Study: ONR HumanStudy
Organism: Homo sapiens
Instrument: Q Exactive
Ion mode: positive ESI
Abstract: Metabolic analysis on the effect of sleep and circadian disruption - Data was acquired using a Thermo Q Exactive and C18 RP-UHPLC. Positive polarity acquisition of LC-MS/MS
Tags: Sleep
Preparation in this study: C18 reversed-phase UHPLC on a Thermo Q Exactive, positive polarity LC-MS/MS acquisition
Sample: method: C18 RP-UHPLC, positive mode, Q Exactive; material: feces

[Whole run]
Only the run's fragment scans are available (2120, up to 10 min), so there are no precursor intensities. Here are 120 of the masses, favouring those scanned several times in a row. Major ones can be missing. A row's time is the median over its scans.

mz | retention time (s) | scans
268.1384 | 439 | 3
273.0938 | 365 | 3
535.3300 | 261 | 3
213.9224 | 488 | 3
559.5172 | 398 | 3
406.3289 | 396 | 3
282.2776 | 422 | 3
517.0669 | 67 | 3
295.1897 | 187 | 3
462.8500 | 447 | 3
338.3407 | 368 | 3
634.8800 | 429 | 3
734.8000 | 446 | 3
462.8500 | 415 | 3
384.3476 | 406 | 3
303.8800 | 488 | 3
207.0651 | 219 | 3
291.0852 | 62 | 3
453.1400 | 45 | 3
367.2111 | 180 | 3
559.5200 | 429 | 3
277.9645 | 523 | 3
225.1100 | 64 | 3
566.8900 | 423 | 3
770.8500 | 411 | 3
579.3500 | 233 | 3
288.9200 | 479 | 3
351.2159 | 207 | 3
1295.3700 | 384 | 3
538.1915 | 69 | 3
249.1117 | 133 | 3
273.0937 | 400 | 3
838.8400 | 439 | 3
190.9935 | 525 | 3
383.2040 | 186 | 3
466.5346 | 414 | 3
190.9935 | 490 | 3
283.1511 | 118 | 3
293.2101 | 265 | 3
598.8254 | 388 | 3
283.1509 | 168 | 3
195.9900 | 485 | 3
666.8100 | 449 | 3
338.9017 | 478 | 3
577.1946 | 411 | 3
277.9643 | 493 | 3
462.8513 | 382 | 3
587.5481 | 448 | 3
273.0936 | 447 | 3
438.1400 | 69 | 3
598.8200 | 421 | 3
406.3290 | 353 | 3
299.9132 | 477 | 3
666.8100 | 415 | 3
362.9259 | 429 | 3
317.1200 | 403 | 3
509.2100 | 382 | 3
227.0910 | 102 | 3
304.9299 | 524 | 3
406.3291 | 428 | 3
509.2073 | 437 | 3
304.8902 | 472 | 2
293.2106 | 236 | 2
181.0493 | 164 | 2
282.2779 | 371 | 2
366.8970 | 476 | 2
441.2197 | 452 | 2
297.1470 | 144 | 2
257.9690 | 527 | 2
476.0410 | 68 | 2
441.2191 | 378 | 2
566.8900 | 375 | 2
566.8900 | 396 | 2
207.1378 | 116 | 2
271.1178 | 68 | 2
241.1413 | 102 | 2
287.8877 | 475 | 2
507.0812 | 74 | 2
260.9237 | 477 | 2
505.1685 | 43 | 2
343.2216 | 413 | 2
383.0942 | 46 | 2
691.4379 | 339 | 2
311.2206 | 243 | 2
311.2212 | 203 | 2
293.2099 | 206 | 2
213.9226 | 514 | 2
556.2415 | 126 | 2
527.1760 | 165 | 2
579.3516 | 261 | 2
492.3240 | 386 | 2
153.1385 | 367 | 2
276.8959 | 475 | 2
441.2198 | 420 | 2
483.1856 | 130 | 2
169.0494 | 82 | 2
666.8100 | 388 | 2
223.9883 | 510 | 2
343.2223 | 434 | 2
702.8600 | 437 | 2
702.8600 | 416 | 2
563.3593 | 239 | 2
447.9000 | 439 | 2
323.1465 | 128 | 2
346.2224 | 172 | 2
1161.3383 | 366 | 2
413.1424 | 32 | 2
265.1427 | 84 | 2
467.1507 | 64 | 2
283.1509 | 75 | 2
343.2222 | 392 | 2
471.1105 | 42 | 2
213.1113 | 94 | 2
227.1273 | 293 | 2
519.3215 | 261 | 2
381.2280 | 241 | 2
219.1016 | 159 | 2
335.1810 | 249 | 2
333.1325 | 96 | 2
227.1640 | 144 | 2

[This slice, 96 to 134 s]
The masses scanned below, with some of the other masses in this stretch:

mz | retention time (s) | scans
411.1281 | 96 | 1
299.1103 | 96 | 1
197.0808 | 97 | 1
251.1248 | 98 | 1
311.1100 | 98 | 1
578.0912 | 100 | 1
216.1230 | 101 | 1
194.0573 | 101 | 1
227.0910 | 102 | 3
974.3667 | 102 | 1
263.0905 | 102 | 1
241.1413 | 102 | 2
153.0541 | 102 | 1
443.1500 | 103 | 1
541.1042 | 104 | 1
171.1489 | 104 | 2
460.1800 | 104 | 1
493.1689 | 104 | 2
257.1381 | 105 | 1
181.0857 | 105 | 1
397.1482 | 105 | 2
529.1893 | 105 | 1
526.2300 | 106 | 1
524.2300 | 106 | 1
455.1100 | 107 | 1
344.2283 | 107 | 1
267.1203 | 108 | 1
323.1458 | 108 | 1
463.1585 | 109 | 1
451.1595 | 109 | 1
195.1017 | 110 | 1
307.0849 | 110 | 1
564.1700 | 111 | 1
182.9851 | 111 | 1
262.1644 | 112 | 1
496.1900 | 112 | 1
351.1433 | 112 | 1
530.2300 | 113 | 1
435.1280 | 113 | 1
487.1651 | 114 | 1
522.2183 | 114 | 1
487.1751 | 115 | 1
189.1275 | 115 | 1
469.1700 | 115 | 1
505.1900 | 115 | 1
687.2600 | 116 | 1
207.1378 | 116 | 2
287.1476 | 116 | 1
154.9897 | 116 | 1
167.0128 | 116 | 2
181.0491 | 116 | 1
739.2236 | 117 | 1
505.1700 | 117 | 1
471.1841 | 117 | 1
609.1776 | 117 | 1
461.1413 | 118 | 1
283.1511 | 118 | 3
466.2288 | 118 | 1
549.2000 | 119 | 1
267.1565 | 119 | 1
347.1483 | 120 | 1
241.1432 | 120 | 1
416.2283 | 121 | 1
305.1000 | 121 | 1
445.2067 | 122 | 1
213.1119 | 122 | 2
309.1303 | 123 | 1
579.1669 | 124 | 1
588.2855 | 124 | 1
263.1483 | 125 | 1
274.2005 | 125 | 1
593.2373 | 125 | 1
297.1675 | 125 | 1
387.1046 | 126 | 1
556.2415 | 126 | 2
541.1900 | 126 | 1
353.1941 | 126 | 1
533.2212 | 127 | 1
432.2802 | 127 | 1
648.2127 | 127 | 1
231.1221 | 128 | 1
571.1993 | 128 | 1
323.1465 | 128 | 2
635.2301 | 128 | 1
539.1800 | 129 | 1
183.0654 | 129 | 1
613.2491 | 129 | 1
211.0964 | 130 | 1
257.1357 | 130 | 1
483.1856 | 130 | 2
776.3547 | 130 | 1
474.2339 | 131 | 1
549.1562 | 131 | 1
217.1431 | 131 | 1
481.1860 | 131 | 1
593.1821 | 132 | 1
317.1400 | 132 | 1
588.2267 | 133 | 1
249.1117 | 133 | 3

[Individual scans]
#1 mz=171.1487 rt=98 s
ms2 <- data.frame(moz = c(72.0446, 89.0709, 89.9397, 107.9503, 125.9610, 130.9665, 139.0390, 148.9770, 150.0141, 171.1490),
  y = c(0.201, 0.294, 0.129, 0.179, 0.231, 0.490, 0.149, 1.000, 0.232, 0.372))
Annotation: Ion formula probably C9H19N2O+. Some main peaks are unassigned, so the spectrum may be mixed.

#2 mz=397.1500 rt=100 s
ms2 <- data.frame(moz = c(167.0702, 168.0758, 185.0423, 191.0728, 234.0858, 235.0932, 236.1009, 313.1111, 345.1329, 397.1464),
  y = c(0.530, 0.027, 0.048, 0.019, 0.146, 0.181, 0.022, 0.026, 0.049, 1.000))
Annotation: Tentatively Dihydrosyringin, COc1cc(CCCO)cc(OC)c1OC1OC(CO)C(O)C(O)C1O or a related isomer (C17H26O9, [M+Na]+). Estimated probability 0.51.
Structure candidates for C17H26O9 [M+Na]+, most likely first:
- 41% Dihydrosyringin, COc1cc(CCCO)cc(OC)c1OC1OC(CO)C(O)C(O)C1O
- 59% none of these
Fragment ions:
- m/z 167.0702 C9H11O3+
- m/z 185.0423 C6H10NaO5+
- m/z 235.0932 C11H16NaO4+
- m/z 397.1464 C17H26NaO9+ (precursor)

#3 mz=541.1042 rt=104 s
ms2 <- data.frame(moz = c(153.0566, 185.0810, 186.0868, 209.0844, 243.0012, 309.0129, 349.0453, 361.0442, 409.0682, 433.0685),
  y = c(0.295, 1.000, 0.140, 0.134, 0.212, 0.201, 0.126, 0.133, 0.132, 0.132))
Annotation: Losses from the precursor: C6H12O6 to 361.0442. No confident formula. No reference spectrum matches.

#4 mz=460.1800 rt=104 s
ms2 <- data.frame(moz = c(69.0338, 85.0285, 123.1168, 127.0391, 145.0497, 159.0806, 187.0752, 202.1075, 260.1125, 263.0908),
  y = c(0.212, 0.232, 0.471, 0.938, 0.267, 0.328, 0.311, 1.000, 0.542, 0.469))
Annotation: Composition C20H30NO11+; not identified further. This scan alone may not settle the call. Estimated probability 0.92.
Fragment ions:
- m/z 69.0338 C4H5O+
- m/z 85.0285 C4H5O2+
- m/z 123.1168 C9H15+
- m/z 127.0391 C6H7O3+
- m/z 145.0497 C6H9O4+
- m/z 159.0806 C11H11O+
- m/z 187.0752 C12H11O2+
- m/z 202.1075 C9H16NO4+
- m/z 260.1125 C11H18NO6+
- m/z 263.0908 C14H15O5+

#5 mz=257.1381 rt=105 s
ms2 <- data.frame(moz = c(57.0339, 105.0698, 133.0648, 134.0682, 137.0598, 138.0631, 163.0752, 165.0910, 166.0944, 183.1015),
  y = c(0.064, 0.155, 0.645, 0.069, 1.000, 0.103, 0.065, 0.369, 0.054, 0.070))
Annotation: [M+H]+ of C13H20O5; best candidate, uncertain: 2-[4-(3-Hydroxypropyl)-2-methoxyphenoxy]-1,3-propanediol, COc1cc(CCCO)ccc1OC(CO)CO. Estimated probability 0.64. Class: Phenol ethers.
Structure candidates for C13H20O5 [M+H]+, most likely first:
- 64% 2-[4-(3-Hydroxypropyl)-2-methoxyphenoxy]-1,3-propanediol, COc1cc(CCCO)ccc1OC(CO)CO
- 36% none of these
Fragment ions:
- m/z 57.0339 C3H5O+
- m/z 105.0698 C8H9+
- m/z 133.0648 C9H9O+
- m/z 137.0598 C8H9O2+
- m/z 163.0752 C10H11O2+
- m/z 165.0910 C10H13O2+
- m/z 183.1015 C10H15O3+

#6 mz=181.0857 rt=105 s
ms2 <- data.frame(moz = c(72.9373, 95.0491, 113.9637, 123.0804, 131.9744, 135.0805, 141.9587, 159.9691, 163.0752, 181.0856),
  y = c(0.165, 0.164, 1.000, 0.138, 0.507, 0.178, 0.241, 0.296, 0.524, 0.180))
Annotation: Ion formula probably C10H13O3+. Some main peaks are unassigned, so the spectrum may be mixed.

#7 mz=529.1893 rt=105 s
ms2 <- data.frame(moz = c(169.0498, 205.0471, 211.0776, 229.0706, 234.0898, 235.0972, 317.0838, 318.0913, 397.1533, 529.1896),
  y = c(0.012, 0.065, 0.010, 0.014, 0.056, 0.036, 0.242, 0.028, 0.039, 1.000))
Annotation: Ion C22H34NaO13+, likely [M+Na]+ of C22H34O13; structure open. Estimated probability 0.93.
Fragment ions:
- m/z 169.0498 C8H9O4+
- m/z 205.0471 C9H10NaO4+
- m/z 229.0706 C10H13O6+
- m/z 235.0972 C13H15O4+
- m/z 529.1896 C22H34NaO13+ (precursor)

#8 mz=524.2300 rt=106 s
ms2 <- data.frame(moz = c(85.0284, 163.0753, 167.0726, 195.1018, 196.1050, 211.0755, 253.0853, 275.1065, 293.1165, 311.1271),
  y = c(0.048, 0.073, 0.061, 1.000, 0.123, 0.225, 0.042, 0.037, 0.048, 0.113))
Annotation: Comes out with scan 7, and the two masses fit one molecule, C22H34O13, as [M+Na]+ there and [M+NH4]+ here. That would make the ion C22H38NO13+.
Fragment ions:
- m/z 85.0284 C4H5O2+
- m/z 163.0753 C10H11O2+
- m/z 195.1018 C11H15O3+
- m/z 211.0755 C14H11O2+
- m/z 253.0853 C16H13O3+

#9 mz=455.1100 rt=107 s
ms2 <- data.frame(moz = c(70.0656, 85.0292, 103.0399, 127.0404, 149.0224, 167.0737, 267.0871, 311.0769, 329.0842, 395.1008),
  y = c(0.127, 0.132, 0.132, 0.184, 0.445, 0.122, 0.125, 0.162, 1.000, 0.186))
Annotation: Fragments with one fitting formula: 85.0292 C4H5O2+, 70.0656 C4H8N+. No confident formula. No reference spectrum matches.

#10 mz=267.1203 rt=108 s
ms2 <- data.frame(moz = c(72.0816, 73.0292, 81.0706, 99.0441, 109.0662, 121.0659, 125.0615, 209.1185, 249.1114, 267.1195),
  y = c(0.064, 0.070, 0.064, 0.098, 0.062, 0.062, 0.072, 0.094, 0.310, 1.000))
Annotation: Ion C12H20NaO5+, likely [M+Na]+ of C12H20O5; structure open. This scan alone may not settle the call. Estimated probability 0.89.
Fragment ions:
- m/z 73.0292 C3H5O2+
- m/z 81.0706 C6H9+
- m/z 99.0441 C5H7O2+
- m/z 121.0659 C8H9O+
- m/z 209.1185 C12H17O3+
- m/z 249.1114 C12H18NaO4+
- m/z 267.1195 C12H20NaO5+ (precursor)

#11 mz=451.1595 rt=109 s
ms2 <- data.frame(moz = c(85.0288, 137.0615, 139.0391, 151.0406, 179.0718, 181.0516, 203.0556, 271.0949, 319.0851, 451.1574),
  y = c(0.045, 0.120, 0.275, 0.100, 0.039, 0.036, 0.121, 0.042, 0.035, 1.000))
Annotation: Ion formula probably C22H27O10+. This scan alone may not settle the call. Estimated probability 0.81.
Structure candidates for C22H26O10 [M+H]+, most likely first:
- 15% COc1ccc(CCC(=O)c2ccc(OC3OC(CO)C(O)C(O)C3O)cc2O)cc1O
- 8% COc1ccc(COc2cc(O)cc(OC3OC(C)C(O)C(O)C3O)c2C(C)=O)cc1O
- 3% COc1cc(CCc2cc(O)cc(OC3OC(CO)C(O)C(O)C3O)c2)cc2c1OCO2
- 74% none of these
Fragment ions:
- m/z 85.0288 C4H5O2+
- m/z 139.0391 C7H7O3+
- m/z 203.0556 C8H11O6+
- m/z 271.0949 C16H15O4+
- m/z 451.1574 C22H27O10+ (precursor)

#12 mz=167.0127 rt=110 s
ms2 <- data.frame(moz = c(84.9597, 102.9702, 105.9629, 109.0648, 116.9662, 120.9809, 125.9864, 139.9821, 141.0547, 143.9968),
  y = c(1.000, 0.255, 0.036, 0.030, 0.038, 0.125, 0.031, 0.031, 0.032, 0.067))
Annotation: Reads as inorganic or metal-containing ion. Estimated probability 0.80.

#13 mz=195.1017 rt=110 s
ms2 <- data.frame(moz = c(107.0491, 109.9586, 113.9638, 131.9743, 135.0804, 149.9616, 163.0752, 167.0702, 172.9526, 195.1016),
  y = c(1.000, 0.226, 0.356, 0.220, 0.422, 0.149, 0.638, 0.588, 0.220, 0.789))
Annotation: Ion C11H15O3+, likely [M+H]+ of C11H14O3; structure open. Estimated probability 0.79.
Fragment ions:
- m/z 107.0491 C7H7O+
- m/z 135.0804 C9H11O+
- m/z 163.0752 C10H11O2+
- m/z 167.0702 C9H11O3+
- m/z 195.1016 C11H15O3+ (precursor)

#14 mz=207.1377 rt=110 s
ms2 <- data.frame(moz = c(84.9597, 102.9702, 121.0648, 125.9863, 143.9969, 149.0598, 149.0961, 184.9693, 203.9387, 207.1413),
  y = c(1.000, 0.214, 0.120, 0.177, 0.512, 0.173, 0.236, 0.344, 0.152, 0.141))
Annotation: Ion C13H19O2+, likely [M+H]+ of C13H18O2; structure open. Some main peaks are unassigned, so the spectrum may be mixed.

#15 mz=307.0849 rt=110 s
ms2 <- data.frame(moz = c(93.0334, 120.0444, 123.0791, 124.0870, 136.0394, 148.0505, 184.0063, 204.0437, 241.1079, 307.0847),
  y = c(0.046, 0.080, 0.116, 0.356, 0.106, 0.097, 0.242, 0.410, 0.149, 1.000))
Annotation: Likely Cc1cc(C)nc(NS(=O)(=O)c2ccc(NC=O)cc2)n1 (C13H14N4O3S, [M+H]+). Estimated probability 0.73. Class: Benzene and substituted derivatives.
Structure candidates for C13H14N4O3S [M+H]+, most likely first:
- 73% Cc1cc(C)nc(NS(=O)(=O)c2ccc(NC=O)cc2)n1
- 27% none of these
Fragment ions:
- m/z 93.0334 C6H5O+
- m/z 120.0444 C7H6NO+ (*c1ccc(NC=O)cc1)
- m/z 124.0870 C6H10N3+ (*Nc1nc(C)cc(C)n1)
- m/z 136.0394 C7H6NO2+
- m/z 148.0505 C7H6N3O+
- m/z 184.0063 C7H6NO3S+ (*S(=O)(=O)c1ccc(NC=O)cc1)
- m/z 204.0437 C6H10N3O3S+
- m/z 241.1079 C13H13N4O+
- m/z 307.0847 C13H15N4O3S+ (precursor)

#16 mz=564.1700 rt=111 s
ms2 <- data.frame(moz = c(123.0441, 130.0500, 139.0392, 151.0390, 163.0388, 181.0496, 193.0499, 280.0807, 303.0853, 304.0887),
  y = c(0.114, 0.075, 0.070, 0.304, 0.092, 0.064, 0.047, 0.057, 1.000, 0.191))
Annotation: Ion formula probably C26H30NO13+. Estimated probability 0.85.
Fragment ions:
- m/z 123.0441 C7H7O2+
- m/z 130.0500 C5H8NO3+
- m/z 139.0392 C7H7O3+
- m/z 151.0390 C8H7O3+
- m/z 163.0388 C9H7O3+
- m/z 181.0496 C9H9O4+
- m/z 193.0499 C10H9O4+
- m/z 280.0807 C13H14NO6+
- m/z 303.0853 C16H15O6+

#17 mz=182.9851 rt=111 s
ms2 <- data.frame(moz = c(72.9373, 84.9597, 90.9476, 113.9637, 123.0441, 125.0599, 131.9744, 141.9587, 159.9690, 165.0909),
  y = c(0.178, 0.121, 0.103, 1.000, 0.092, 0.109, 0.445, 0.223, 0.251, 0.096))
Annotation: Reads as inorganic or metal-containing ion. Estimated probability 0.80.

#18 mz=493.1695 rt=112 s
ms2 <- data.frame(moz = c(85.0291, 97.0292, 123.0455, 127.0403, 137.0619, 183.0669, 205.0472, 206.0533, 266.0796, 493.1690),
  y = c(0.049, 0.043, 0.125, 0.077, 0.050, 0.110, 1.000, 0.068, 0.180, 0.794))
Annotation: Ion C22H30NaO11+, likely [M+Na]+ of C22H30O11; structure open. This scan alone may not settle the call. Estimated probability 0.88.
Structure candidates for C22H30O11 [M+Na]+, most likely first:
- 15% COc1cc(C(O)C(CO)Oc2c(OC)cc(C(O)C(O)CO)cc2OC)cc(OC)c1O (in silico)
- 85% none of these
Fragment ions:
- m/z 85.0291 C4H5O2+
- m/z 97.0292 C5H5O2+
- m/z 205.0472 C9H10NaO4+
- m/z 493.1690 C22H30NaO11+ (precursor)

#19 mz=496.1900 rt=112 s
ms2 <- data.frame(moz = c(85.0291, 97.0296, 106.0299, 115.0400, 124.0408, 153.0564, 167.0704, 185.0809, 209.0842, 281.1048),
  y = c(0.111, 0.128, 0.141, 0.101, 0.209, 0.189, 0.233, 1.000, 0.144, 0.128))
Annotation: Fragments with one fitting formula: 97.0296 C5H5O2+, 85.0291 C4H5O2+. No confident formula. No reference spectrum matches.

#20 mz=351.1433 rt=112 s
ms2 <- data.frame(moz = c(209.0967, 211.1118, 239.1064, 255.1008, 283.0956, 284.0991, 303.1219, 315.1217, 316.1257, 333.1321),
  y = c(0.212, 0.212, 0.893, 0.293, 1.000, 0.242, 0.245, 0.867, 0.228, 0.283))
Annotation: Losses from the precursor: H2O to 333.1321, 2 H2O to 315.1217. No confident formula. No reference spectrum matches.

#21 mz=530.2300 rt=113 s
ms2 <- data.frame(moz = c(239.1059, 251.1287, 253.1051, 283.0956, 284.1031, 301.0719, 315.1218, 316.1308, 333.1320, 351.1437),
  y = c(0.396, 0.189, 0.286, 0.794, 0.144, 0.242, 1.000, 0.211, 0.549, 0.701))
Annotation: Ranked ion formulas (unconfirmed): C28H37NO7P+ 0.09. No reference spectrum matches.

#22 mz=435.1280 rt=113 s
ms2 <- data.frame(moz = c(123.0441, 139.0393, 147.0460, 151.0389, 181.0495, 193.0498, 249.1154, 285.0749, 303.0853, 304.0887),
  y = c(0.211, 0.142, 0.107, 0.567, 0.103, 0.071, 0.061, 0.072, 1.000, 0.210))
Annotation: Ion C21H23O10+, likely [M+H]+ of C21H22O10; structure open. Estimated probability 0.86.
Structure candidates for C21H22O10 [M+H]+, most likely first:
- 10% OCC1OC2(Cc3c(cc(O)c4c3OC(c3ccc(O)c(O)c3)C(O)C4)O2)C(O)C1O
- 8% Oc1ccc(C2Oc3c(c(O)cc4c3CC3(OCC(O)C(O)C3O)O4)CC2O)cc1O
- 82% none of these
Fragment ions:
- m/z 123.0441 C7H7O2+
- m/z 139.0393 C7H7O3+
- m/z 151.0389 C8H7O3+
- m/z 181.0495 C9H9O4+
- m/z 193.0498 C10H9O4+
- m/z 285.0749 C16H13O5+
- m/z 303.0853 C16H15O6+

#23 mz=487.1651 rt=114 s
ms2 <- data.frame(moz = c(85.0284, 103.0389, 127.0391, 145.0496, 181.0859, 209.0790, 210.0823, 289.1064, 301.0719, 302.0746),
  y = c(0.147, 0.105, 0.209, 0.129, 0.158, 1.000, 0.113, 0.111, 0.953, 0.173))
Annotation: Fragments with one fitting formula: 103.0389 C4H7O3+, 85.0284 C4H5O2+. No confident formula. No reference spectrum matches.

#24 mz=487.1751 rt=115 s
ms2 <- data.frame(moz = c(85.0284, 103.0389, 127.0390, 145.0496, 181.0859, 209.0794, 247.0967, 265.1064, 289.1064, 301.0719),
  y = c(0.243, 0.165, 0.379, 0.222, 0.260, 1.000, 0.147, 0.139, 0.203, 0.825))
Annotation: Ion formula probably C20H32NaO12+. This ion alone may not settle the call. Estimated probability 0.61.
Fragment ions:
- m/z 85.0284 C4H5O2+
- m/z 103.0389 C4H7O3+
- m/z 127.0390 C6H7O3+
- m/z 145.0496 C6H9O4+
- m/z 181.0859 C10H13O3+
- m/z 247.0967 C14H15O4+
- m/z 289.1064 C14H18NaO5+

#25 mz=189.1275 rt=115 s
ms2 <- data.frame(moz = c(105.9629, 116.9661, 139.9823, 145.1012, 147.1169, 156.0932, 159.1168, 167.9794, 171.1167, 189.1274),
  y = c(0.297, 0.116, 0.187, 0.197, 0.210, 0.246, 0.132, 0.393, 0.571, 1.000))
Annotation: Composition C13H17O+; not identified further. Estimated probability 1.00.
Fragment ions:
- m/z 145.1012 C11H13+
- m/z 147.1169 C11H15+
- m/z 159.1168 C12H15+
- m/z 171.1167 C13H15+
- m/z 189.1274 C13H17O+ (precursor)

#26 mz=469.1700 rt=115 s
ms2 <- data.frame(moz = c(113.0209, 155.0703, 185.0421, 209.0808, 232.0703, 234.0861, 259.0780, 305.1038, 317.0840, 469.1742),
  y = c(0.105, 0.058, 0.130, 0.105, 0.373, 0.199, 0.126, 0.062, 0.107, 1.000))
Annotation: No confident formula. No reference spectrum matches.

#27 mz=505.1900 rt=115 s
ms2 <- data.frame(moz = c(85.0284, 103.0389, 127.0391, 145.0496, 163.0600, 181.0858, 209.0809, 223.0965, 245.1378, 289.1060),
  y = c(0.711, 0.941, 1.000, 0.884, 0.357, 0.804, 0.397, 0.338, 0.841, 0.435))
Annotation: Ion C22H33O13+, likely [M+H]+ of C22H32O13; structure open. Estimated probability 0.90.
Fragment ions:
- m/z 85.0284 C4H5O2+
- m/z 103.0389 C4H7O3+
- m/z 127.0391 C6H7O3+
- m/z 145.0496 C6H9O4+
- m/z 163.0600 C6H11O5+
- m/z 181.0858 C10H13O3+
- m/z 209.0809 C11H13O4+
- m/z 223.0965 C12H15O4+
- m/z 245.1378 C12H21O5+

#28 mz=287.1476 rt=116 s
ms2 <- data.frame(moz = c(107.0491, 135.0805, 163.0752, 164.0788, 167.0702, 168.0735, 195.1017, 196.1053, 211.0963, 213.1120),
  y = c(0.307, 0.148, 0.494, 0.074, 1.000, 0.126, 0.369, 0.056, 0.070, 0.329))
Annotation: Ion C14H23O6+, likely [M+H]+ of C14H22O6; structure open. Estimated probability 0.87.
Structure candidates for C14H22O6 [M+H]+, most likely first:
- 14% COc1cc(CCCO)cc(OC)c1OC(CO)CO
- 86% none of these
Fragment ions:
- m/z 107.0491 C7H7O+
- m/z 135.0805 C9H11O+
- m/z 167.0702 C9H11O3+
- m/z 195.1017 C11H15O3+
- m/z 211.0963 C11H15O4+
- m/z 213.1120 C11H17O4+

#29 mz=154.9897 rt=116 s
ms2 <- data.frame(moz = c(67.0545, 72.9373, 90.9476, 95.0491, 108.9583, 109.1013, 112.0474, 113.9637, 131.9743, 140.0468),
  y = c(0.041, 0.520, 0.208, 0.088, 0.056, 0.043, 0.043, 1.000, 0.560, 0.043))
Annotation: Reads as inorganic or metal-containing ion. Estimated probability 0.80.

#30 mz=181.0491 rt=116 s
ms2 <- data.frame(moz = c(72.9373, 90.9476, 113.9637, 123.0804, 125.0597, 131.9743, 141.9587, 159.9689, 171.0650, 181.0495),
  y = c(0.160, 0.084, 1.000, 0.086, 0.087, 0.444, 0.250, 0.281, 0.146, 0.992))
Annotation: Composition C9H9O4+; not identified further. Possibly formed in the source. Some main peaks are unassigned, so the spectrum may be mixed.

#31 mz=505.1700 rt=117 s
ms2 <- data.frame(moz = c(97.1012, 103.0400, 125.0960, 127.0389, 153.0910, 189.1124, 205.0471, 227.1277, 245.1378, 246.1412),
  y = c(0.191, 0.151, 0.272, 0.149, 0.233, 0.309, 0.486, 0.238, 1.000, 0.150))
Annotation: Ion formula probably C23H30NaO11+. This scan alone may not settle the call. Estimated probability 0.73.
Fragment ions:
- m/z 97.1012 C7H13+
- m/z 103.0400 C4H7O3+
- m/z 125.0960 C8H13O+
- m/z 127.0389 C6H7O3+
- m/z 153.0910 C9H13O2+
- m/z 189.1124 C9H17O4+
- m/z 205.0471 C9H10NaO4+
- m/z 227.1277 C12H19O4+

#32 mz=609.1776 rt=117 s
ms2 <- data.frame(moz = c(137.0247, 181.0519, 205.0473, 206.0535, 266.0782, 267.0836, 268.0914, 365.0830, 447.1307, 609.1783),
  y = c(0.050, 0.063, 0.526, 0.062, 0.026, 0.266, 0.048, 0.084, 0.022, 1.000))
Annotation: Ion C26H34NaO15+, likely [M+Na]+ of C26H34O15; structure open. Estimated probability 0.95. Class: Tannins.
Structure candidates for C26H34O15 [M+Na]+, most likely first:
- 31% COc1cc(C(=O)OCC2OC(OC(CO)C(O)c3cc(OC)c(O)c(OC)c3)C(O)C(O)C2O)cc(OC)c1O
- 11% COc1cc(C(=O)OCC2OC(Oc3c(OC)cc(C(O)C(O)CO)cc3OC)C(O)C(O)C2O)cc(OC)c1O (in silico)
- 58% none of these
Fragment ions:
- m/z 205.0473 C9H10NaO4+
- m/z 267.0836 C11H16NaO6+
- m/z 365.0830 C15H18NaO9+
- m/z 609.1783 C26H34NaO15+ (precursor)

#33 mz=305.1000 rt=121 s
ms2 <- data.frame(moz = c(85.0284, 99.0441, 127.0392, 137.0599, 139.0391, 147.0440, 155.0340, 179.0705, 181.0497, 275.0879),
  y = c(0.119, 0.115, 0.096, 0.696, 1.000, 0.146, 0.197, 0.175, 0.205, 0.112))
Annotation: Ion C16H17O6+, likely [M+H]+ of C16H16O6; structure open. Estimated probability 0.93.
Fragment ions:
- m/z 85.0284 C4H5O2+
- m/z 99.0441 C5H7O2+
- m/z 127.0392 C6H7O3+
- m/z 137.0599 C8H9O2+
- m/z 139.0391 C7H7O3+
- m/z 147.0440 C9H7O2+
- m/z 155.0340 C7H7O4+
- m/z 179.0705 C10H11O3+
- m/z 181.0497 C9H9O4+

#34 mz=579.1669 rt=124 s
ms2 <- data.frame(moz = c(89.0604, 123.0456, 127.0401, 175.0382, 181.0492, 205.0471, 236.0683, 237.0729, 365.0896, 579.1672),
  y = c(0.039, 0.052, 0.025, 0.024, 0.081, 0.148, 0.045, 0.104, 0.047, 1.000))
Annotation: Ion C25H32NaO14+, likely [M+Na]+ of C25H32O14; structure open. Estimated probability 0.90.
Structure candidates for C25H32O14 [M+Na]+, most likely first:
- 10% COc1cc(C(O)C(O)CO)ccc1OC1OC(COC(=O)c2cc(OC)c(O)c(OC)c2)C(O)C(O)C1O (in silico)
- 90% none of these
Fragment ions:
- m/z 89.0604 C4H9O2+
- m/z 127.0401 C6H7O3+
- m/z 175.0382 C10H7O3+
- m/z 181.0492 C9H9O4+
- m/z 205.0471 C9H10NaO4+
- m/z 237.0729 C10H14NaO5+
- m/z 579.1672 C25H32NaO14+ (precursor)

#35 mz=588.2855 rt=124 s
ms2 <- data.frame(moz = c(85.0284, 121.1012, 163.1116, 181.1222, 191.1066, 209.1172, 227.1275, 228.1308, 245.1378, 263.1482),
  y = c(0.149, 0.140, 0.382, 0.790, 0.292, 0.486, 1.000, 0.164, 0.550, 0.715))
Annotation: Composition C24H46NO15+; not identified further. Estimated probability 0.93.
Fragment ions:
- m/z 85.0284 C4H5O2+
- m/z 121.1012 C9H13+
- m/z 163.1116 C11H15O+
- m/z 181.1222 C11H17O2+
- m/z 191.1066 C12H15O2+
- m/z 209.1172 C12H17O3+
- m/z 227.1275 C12H19O4+
- m/z 245.1378 C12H21O5+
- m/z 263.1482 C12H23O6+

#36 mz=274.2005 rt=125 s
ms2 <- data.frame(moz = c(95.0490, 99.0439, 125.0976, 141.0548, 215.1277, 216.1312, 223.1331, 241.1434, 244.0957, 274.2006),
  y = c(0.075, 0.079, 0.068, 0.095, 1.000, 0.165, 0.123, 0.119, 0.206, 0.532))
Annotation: Composition C14H28NO4+; not identified further. Estimated probability 0.91.
Fragment ions:
- m/z 95.0490 C6H7O+
- m/z 99.0439 C5H7O2+
- m/z 141.0548 C7H9O3+
- m/z 215.1277 C11H19O4+
- m/z 274.2006 C14H28NO4+ (precursor)

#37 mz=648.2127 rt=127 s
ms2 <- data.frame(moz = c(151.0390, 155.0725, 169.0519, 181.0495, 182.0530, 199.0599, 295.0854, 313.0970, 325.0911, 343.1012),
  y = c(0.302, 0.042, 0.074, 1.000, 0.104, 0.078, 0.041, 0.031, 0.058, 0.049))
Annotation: Ion C27H38NO17+, likely [M+NH4]+ of C27H34O17; structure open. Estimated probability 0.99. Class: Tannins.
Fragment ions:
- m/z 151.0390 C8H7O3+
- m/z 181.0495 C9H9O4+
- m/z 199.0599 C9H11O5+
- m/z 325.0911 C15H17O8+
- m/z 343.1012 C15H19O9+

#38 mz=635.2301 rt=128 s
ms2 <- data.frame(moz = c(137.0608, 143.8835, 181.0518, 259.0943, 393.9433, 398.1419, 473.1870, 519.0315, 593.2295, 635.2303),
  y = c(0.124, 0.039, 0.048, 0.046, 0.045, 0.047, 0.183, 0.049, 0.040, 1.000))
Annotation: Ion C29H40NaO14+, likely [M+Na]+ of C29H40O14; structure open. This ion alone may not settle the call. Estimated probability 0.90.
Fragment ions:
- m/z 137.0608 C8H9O2+
- m/z 635.2303 C29H40NaO14+ (precursor)

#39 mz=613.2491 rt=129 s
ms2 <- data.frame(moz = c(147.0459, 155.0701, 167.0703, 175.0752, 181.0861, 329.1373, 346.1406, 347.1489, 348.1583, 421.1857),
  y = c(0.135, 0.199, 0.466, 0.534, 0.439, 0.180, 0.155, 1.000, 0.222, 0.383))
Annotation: Comes out with scan 38, and the two masses fit one molecule, C29H40O14, as [M+Na]+ there and [M+H]+ here. The ion is then C29H41O14+.
Fragment ions:
- m/z 155.0701 C8H11O3+
- m/z 167.0703 C9H11O3+
- m/z 175.0752 C11H11O2+
- m/z 181.0861 C10H13O3+
- m/z 329.1373 C19H21O5+
- m/z 347.1489 C19H23O6+
- m/z 421.1857 C22H29O8+

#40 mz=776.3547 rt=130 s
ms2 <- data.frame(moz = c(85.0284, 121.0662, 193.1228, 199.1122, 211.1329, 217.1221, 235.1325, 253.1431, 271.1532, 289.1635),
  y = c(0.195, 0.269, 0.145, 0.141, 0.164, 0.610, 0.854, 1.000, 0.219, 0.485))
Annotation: Fragments with one fitting formula: 85.0284 C4H5O2+. No confident formula. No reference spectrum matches.

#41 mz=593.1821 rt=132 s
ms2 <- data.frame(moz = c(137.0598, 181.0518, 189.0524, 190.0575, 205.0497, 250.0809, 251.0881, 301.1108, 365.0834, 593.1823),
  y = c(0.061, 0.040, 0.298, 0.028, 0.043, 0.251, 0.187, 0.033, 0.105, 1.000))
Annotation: Ion C26H34NaO14+, likely [M+Na]+ of C26H34O14; structure open. Estimated probability 0.97. Class: Tannins.
Structure candidates for C26H34O14 [M+Na]+, most likely first:
- 19% COc1cc(C(=O)OCC2OC(Oc3c(OC)cc(CC(O)CO)cc3OC)C(O)C(O)C2O)cc(OC)c1O (in silico)
- 81% none of these
Fragment ions:
- m/z 137.0598 C8H9O2+
- m/z 189.0524 C9H10NaO3+
- m/z 205.0497 C11H9O4+
- m/z 251.0881 C11H16NaO5+
- m/z 301.1108 C10H21O10+
- m/z 593.1823 C26H34NaO14+ (precursor)

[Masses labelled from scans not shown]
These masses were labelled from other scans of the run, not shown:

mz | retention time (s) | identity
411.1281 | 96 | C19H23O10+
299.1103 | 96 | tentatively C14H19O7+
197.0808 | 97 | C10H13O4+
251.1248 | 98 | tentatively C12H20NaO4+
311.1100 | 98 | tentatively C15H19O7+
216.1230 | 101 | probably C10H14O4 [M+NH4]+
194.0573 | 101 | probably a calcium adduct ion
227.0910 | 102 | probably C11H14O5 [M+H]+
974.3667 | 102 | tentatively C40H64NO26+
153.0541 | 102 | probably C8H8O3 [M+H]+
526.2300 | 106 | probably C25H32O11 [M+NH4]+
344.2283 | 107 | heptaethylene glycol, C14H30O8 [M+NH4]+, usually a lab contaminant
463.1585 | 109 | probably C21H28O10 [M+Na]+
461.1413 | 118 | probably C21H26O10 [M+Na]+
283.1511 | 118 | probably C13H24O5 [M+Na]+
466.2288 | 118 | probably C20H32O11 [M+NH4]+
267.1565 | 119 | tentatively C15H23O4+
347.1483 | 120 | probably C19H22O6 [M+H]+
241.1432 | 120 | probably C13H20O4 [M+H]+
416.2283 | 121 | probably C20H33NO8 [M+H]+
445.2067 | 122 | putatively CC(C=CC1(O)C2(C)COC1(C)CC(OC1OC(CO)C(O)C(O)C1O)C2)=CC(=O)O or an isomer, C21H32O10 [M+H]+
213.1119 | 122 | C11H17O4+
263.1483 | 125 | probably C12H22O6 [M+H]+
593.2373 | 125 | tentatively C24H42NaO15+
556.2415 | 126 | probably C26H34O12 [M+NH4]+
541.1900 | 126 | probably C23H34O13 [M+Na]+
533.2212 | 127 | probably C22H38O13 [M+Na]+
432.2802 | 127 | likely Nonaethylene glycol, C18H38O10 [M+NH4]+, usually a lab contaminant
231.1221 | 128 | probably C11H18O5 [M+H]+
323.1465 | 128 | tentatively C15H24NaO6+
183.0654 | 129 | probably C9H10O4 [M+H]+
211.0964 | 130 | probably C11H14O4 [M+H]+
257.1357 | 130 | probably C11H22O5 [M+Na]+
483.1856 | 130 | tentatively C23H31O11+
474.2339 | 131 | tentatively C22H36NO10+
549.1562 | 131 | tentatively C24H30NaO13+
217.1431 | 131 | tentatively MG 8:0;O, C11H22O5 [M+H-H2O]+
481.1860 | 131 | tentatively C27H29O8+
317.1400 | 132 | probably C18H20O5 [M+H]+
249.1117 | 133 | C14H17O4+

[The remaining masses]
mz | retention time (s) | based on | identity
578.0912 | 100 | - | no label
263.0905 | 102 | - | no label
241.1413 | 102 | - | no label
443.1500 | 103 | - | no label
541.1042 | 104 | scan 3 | no label
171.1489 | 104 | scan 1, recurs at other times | tentatively C9H19N2O+ (the spectrum may be mixed) (perhaps background, or a peak's tail)
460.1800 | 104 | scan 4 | probably C20H30NO11+
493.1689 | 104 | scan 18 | probably C22H30O11 [M+Na]+
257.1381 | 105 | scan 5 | tentatively 2-[4-(3-Hydroxypropyl)-2-methoxyphenoxy]-1,3-propanediol, C13H20O5 [M+H]+
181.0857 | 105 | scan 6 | tentatively C10H13O3+ (the spectrum may be mixed)
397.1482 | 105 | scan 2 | tentatively Dihydrosyringin or an isomer, C17H26O9 [M+Na]+
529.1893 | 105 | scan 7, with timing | probably [M+Na]+ of the molecule that gives 524.2300 (C22H34O13)
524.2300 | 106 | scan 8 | probably C22H34O13 [M+NH4]+
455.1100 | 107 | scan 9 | no label
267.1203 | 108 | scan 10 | probably C12H20O5 [M+Na]+
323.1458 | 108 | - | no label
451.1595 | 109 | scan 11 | tentatively C22H27O10+
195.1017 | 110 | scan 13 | probably C11H14O3 [M+H]+
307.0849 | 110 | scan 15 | likely Cc1cc(C)nc(NS(=O)(=O)c2ccc(NC=O)cc2)n1, C13H14N4O3S [M+H]+
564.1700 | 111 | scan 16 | tentatively C26H30NO13+
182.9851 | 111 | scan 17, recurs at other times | probably an inorganic or metal-containing ion (perhaps background, or a peak's tail)
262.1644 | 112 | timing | probably [M+NH4]+ of the molecule that gives 267.1203 (C12H20O5)
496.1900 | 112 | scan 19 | no label
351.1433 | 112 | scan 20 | no label
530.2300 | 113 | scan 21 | no label
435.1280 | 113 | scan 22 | probably C21H22O10 [M+H]+
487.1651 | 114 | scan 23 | no label
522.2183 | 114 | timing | probably [M+NH4]+ of the molecule that gives 505.1900 (C22H32O13)
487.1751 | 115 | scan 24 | tentatively C20H32NaO12+
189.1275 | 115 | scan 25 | C13H17O+
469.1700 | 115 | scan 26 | no label
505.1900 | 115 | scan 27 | probably C22H32O13 [M+H]+
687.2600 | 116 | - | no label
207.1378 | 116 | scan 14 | probably C13H18O2 [M+H]+ (the spectrum may be mixed)
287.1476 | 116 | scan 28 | probably C14H22O6 [M+H]+
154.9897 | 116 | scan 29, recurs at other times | probably an inorganic or metal-containing ion (perhaps background, or a peak's tail)
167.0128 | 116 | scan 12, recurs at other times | probably an inorganic or metal-containing ion (perhaps background, or a peak's tail)
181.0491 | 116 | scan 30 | probably C9H9O4+ (the spectrum may be mixed)
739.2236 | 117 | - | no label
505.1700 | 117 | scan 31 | tentatively C23H30NaO11+
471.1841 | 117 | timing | probably [M+Na]+ of the molecule that gives 466.2288 (C20H32O11)
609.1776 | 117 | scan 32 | probably C26H34O15 [M+Na]+
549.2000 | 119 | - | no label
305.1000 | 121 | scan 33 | probably C16H16O6 [M+H]+
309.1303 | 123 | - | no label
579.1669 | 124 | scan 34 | probably C25H32O14 [M+Na]+
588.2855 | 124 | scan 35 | C24H46NO15+
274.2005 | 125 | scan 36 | C14H28NO4+
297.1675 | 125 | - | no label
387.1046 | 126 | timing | probably [2M+Na]+ of the molecule that gives 183.0654 (C9H10O4)
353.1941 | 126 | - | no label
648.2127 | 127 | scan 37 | probably C27H34O17 [M+NH4]+
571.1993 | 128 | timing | probably [M+H]+ of the molecule that gives 593.1821 (C26H34O14)
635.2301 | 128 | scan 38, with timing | probably [M+Na]+ of the molecule that gives 613.2491 (C29H40O14)
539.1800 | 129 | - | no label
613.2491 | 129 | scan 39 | probably C29H40O14 [M+H]+
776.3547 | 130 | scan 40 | no label
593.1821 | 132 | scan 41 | probably C26H34O14 [M+Na]+
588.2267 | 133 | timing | probably [M+NH4]+ of the molecule that gives 593.1821 (C26H34O14)

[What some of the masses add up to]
- At 106 s, 2 masses probably come from one molecule, C22H34O13: 524.2300 [M+NH4]+ and 529.1893 [M+Na]+.
- At 108 s, 2 masses probably come from one molecule, C12H20O5: 267.1203 [M+Na]+ and 262.1644 [M+NH4]+.
- At 115 s, 2 masses probably come from one molecule, C22H32O13: 505.1900 [M+H]+ and 522.2183 [M+NH4]+.
- At 118 s, 2 masses probably come from one molecule, C20H32O11: 466.2288 [M+NH4]+ and 471.1841 [M+Na]+.
- At 129 s, 2 masses probably come from one molecule, C9H10O4: 183.0654 [M+H]+ and 387.1046 [2M+Na]+.
- At 129 s, 2 masses probably come from one molecule, C29H40O14: 613.2491 [M+H]+ and 635.2301 [M+Na]+.
- At 132 s, 3 masses probably come from one molecule, C26H34O14: 593.1821 [M+Na]+, 571.1993 [M+H]+ and 588.2267 [M+NH4]+.